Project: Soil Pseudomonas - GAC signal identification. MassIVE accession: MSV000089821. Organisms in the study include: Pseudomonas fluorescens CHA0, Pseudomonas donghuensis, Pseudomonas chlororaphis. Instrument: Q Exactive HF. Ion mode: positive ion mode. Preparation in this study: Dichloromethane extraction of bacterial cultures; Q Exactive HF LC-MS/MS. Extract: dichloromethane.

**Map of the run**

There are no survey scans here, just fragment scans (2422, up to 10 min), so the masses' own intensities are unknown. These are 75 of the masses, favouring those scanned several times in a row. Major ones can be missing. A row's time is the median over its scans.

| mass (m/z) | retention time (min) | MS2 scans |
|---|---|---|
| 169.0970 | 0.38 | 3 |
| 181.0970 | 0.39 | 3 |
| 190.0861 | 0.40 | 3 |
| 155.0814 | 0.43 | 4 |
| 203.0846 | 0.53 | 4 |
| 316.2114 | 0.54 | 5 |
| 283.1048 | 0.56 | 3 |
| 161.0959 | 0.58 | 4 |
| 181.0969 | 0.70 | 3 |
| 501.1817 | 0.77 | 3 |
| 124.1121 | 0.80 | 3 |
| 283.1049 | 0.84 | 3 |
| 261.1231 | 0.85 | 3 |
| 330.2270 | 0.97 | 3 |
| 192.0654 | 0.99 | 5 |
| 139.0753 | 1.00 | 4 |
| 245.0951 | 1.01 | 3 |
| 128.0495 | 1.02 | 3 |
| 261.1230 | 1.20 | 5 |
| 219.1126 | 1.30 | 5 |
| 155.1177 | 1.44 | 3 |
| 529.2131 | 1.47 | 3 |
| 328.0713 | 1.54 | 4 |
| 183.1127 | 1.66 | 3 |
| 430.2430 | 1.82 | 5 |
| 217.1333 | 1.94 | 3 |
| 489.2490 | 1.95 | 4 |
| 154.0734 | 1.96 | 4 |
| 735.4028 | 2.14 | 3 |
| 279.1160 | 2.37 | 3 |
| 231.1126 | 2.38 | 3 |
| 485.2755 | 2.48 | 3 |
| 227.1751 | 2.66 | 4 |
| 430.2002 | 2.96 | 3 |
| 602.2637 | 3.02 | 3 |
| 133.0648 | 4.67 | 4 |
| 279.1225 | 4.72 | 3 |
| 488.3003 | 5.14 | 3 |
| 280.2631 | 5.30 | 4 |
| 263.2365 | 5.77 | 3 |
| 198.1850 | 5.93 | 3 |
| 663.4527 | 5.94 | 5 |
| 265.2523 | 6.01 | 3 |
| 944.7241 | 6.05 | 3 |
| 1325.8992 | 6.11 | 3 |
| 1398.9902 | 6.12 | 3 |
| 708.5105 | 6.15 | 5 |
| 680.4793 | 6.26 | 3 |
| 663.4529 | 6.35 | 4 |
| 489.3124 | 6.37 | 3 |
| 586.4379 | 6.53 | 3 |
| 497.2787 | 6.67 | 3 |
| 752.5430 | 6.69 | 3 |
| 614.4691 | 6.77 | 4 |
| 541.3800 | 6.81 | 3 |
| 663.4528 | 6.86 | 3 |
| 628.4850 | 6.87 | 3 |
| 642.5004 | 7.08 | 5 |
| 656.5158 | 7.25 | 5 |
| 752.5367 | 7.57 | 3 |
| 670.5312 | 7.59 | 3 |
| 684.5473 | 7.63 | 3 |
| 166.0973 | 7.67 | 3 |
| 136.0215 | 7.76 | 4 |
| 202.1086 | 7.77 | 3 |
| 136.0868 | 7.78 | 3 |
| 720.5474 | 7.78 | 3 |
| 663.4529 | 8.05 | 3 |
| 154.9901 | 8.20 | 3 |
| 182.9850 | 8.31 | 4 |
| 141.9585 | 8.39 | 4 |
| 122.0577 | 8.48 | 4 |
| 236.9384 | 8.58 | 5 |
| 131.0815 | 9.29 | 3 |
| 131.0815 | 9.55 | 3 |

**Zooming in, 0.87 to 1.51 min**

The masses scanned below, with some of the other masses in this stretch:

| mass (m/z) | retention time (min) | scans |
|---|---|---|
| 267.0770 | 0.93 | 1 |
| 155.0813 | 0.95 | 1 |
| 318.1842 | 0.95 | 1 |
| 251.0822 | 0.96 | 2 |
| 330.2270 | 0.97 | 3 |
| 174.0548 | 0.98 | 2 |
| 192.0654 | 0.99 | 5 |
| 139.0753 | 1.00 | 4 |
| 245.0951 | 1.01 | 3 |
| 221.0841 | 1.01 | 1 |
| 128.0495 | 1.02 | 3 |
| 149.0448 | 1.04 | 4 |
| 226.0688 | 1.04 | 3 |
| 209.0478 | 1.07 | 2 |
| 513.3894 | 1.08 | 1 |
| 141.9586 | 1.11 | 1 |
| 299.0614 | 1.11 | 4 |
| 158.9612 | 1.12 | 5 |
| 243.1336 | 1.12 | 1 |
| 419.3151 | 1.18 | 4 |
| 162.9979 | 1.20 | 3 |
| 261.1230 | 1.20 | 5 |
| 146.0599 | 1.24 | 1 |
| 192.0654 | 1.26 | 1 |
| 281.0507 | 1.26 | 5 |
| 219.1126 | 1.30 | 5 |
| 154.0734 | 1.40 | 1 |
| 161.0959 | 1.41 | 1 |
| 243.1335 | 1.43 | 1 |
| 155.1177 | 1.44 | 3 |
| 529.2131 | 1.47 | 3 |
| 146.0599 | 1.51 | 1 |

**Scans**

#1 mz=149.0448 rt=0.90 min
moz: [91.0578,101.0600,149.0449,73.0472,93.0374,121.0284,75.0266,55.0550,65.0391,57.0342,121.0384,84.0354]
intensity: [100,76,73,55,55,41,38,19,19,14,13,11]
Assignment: Small ions: 101.0600 C5H9O2+.

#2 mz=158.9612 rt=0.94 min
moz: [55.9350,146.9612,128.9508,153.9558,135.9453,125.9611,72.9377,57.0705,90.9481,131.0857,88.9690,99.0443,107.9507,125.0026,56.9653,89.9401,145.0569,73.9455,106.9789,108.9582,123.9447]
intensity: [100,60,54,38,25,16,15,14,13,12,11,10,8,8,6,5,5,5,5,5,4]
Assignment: Likely inorganic or metal-containing ion.

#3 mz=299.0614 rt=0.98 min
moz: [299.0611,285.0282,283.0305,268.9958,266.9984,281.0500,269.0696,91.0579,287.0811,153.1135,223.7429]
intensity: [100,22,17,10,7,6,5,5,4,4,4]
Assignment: Likely metal adduct ion.

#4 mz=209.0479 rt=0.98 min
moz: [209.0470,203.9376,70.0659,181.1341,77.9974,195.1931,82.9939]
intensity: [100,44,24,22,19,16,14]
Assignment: Likely inorganic or metal-containing ion. A better scan would help confirm this.

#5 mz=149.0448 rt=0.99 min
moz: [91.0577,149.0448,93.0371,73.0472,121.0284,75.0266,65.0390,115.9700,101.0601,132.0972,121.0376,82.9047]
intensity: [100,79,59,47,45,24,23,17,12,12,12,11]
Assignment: Small ions: 101.0601 C5H9O2+.

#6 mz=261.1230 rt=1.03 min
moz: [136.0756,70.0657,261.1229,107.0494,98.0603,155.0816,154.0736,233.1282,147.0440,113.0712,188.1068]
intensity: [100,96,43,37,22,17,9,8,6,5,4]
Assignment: C14H16N2O3, seen as [M+H]+. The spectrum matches cyclo(tyrosyl-prolyl), OC1=NC(Cc2ccc(O)cc2)C(=O)N2CCCC12 (MSI level 2). No standard was run, so an isomer is possible. (Organic acids and derivatives / Carboxylic acids and derivatives).
Peak assignments:
m/z 261.1229 C14H17N2O3+ (precursor)
m/z 233.1282 C13H17N2O2+ (loss of CO)
m/z 188.1068 C12H14NO+ (loss of C2H3NO2)
m/z 155.0816 C7H11N2O2+
m/z 147.0440 C9H7O2+
m/z 136.0756 C8H10NO+ tyrosine immonium
m/z 113.0712 C5H9N2O+
m/z 107.0494 C7H7O+ hydroxybenzyl
m/z 98.0603 C5H8NO+
m/z 70.0657 C4H8N+ pyrrolinium (proline/pyrrolidine immonium)

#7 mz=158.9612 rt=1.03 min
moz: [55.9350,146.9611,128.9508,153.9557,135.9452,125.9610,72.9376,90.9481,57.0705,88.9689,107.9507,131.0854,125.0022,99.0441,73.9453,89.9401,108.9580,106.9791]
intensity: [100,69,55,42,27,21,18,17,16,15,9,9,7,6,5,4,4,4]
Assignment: Likely inorganic or metal-containing ion.

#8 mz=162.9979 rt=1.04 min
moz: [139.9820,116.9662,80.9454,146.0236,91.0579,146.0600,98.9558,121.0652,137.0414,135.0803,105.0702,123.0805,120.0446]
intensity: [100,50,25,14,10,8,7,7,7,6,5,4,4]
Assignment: Likely inorganic or metal-containing ion.

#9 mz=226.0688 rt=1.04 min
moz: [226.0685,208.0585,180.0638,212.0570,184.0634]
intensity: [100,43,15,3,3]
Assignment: Composition C13H9N2O2+; not identified further. The selected precursor is its M+1 isotope peak.

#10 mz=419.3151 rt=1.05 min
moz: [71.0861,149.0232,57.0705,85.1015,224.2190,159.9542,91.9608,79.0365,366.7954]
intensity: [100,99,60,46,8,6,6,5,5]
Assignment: Likely formula C26H42O4 ([M+H]+, ion C26H43O4+). Likely class: Benzene and substituted derivatives.
Peak assignments:
m/z 149.0232 C8H5O3+
m/z 85.1015 C6H13+
m/z 71.0861 C5H11+
m/z 57.0705 C4H9+

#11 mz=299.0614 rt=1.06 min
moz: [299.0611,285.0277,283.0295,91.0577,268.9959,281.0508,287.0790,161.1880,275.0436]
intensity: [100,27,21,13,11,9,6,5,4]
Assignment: Likely metal adduct ion.

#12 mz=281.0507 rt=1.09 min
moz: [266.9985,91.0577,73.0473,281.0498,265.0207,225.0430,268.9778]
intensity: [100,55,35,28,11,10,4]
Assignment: Likely siloxane background ion.

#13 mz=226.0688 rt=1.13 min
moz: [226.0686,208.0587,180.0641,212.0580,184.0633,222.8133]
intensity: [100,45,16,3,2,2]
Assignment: Composition C13H9N2O2+; not identified further. The selected precursor is its M+1 isotope peak.

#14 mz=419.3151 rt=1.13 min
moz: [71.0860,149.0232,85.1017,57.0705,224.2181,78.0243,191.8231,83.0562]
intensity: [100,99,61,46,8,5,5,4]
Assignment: Likely formula C26H42O4 ([M+H]+, ion C26H43O4+). Likely class: Benzene and substituted derivatives.
Peak assignments:
m/z 149.0232 C8H5O3+
m/z 85.1017 C6H13+
m/z 71.0860 C5H11+
m/z 57.0705 C4H9+

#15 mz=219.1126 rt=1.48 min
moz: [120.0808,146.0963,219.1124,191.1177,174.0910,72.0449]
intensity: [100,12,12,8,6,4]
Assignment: Composition C12H15N2O2+; not identified further. Likely class: Carboxylic acids and derivatives.
Possible structures for C12H14N2O2 [M+H]+ (probability):
46% Cyclo(L-Phe-Ala), CC1NC(=O)C(Cc2ccccc2)NC1=O
54% none of these
Peak assignments:
m/z 219.1124 C12H15N2O2+ (precursor)
m/z 191.1177 C11H15N2O+ (loss of CO)
m/z 174.0910 C11H12NO+ (loss of CH3NO)
m/z 146.0963 C10H12N+ (loss of C2H3NO2)
m/z 120.0808 C8H10N+ (loss of C4H5NO2)
m/z 72.0449 C3H6NO+

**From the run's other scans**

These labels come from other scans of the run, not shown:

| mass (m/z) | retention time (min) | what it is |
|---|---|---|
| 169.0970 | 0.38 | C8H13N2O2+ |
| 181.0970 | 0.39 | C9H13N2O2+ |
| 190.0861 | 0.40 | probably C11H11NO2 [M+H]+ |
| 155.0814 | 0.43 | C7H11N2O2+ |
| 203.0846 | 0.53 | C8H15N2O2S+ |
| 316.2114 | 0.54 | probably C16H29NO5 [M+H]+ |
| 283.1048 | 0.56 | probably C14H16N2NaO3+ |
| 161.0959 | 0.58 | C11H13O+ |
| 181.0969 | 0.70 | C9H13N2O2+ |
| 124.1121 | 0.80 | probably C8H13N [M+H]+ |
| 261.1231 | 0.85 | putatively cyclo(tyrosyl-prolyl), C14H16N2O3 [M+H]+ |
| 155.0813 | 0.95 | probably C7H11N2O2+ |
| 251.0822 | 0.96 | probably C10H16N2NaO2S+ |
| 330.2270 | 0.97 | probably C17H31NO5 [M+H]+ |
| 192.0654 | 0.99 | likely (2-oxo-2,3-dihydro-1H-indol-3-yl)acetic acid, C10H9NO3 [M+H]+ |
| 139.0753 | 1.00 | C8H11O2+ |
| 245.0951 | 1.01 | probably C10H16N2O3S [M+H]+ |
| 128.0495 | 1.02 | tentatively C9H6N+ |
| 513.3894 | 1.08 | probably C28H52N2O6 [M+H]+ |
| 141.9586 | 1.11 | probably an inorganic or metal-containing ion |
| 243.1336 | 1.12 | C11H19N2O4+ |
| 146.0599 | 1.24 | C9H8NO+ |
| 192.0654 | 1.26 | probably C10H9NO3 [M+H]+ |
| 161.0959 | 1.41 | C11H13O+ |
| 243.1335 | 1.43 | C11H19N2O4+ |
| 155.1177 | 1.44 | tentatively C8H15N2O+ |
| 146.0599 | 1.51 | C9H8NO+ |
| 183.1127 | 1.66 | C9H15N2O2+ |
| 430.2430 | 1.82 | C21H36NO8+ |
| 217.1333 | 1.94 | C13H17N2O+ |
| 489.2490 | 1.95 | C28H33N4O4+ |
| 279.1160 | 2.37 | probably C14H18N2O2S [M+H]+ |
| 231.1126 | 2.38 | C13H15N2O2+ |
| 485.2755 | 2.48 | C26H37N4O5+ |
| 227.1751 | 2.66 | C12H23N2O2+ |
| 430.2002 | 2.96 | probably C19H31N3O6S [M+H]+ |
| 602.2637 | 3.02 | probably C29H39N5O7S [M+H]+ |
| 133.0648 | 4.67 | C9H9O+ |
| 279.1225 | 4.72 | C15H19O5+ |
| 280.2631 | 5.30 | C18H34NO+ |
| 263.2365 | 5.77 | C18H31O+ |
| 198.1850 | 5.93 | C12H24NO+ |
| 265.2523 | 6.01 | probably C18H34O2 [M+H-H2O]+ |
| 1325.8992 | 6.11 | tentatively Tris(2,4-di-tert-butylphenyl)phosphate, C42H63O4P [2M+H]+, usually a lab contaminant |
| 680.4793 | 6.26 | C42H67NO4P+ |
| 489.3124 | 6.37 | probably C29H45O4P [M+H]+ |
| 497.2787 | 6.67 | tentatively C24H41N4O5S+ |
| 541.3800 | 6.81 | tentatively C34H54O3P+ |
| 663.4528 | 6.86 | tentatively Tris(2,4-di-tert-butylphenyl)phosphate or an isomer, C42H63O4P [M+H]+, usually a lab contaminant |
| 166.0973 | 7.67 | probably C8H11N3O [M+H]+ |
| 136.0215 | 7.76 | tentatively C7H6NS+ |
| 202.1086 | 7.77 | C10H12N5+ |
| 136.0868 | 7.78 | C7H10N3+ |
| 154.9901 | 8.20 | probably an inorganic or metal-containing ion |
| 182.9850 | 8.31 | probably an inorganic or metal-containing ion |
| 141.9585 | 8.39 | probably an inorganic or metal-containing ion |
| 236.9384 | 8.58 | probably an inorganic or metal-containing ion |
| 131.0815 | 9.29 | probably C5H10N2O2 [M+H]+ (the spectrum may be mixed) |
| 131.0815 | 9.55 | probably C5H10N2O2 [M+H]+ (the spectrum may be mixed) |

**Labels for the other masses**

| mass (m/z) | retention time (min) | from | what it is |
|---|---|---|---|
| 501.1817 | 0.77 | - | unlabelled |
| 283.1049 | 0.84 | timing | probably [M+Na]+ of the molecule that gives 261.1231 (putatively cyclo(tyrosyl-prolyl)) |
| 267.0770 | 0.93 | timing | probably [M+Na]+ of the molecule that gives 245.0951 (C10H16N2O3S) |
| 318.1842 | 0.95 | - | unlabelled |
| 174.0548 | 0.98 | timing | probably [M+H-H2O]+ of the molecule that gives 192.0654 (likely (2-oxo-2,3-dihydro-1H-indol-3-yl)acetic acid) |
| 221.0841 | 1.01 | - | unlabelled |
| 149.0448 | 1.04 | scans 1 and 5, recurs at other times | unlabelled (perhaps background, or a peak's tail) |
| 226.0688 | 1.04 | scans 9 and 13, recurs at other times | perhaps an isotope peak of C13H9N2O2+ (perhaps background, or a peak's tail) |
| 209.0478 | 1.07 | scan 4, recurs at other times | probably an inorganic or metal-containing ion (perhaps background, or a peak's tail) |
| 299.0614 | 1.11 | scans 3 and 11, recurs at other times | probably a metal adduct ion (perhaps background, or a peak's tail) |
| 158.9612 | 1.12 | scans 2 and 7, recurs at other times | probably an inorganic or metal-containing ion (perhaps background, or a peak's tail) |
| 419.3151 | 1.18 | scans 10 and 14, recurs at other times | probably C26H42O4 [M+H]+ (perhaps background, or a peak's tail) |
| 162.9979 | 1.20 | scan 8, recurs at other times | probably an inorganic or metal-containing ion (perhaps background, or a peak's tail) |
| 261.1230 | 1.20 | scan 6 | putatively cyclo(tyrosyl-prolyl), C14H16N2O3 [M+H]+ |
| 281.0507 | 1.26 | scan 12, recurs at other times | probably a siloxane background ion (perhaps background, or a peak's tail) |
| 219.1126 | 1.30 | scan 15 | C12H15N2O2+ |
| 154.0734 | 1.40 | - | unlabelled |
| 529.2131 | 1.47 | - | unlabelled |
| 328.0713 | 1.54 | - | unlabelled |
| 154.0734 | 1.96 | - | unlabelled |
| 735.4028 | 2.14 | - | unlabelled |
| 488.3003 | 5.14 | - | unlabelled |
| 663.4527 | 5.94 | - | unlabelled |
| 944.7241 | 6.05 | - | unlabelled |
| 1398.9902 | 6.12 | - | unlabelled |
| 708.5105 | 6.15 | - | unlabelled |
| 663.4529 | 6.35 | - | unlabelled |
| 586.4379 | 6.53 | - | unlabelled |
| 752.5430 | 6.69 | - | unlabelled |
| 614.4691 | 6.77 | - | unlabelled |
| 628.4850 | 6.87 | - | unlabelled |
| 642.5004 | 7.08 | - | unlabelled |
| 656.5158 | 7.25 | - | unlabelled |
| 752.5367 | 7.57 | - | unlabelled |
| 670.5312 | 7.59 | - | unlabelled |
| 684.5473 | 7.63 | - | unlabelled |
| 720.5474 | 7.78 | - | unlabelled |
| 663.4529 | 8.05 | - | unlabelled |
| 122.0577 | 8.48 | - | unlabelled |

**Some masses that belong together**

- At 0.85 min, 2 masses probably come from one molecule, putatively cyclo(tyrosyl-prolyl) (C14H16N2O3): 261.1231 [M+H]+ and 283.1049 [M+Na]+.
- At 0.99 min, 2 masses probably come from one molecule, likely (2-oxo-2,3-dihydro-1H-indol-3-yl)acetic acid (C10H9NO3): 192.0654 [M+H]+ and 174.0548 [M+H-H2O]+.
- At 1.01 min, 2 masses probably come from one molecule, C10H16N2O3S: 245.0951 [M+H]+ and 267.0770 [M+Na]+.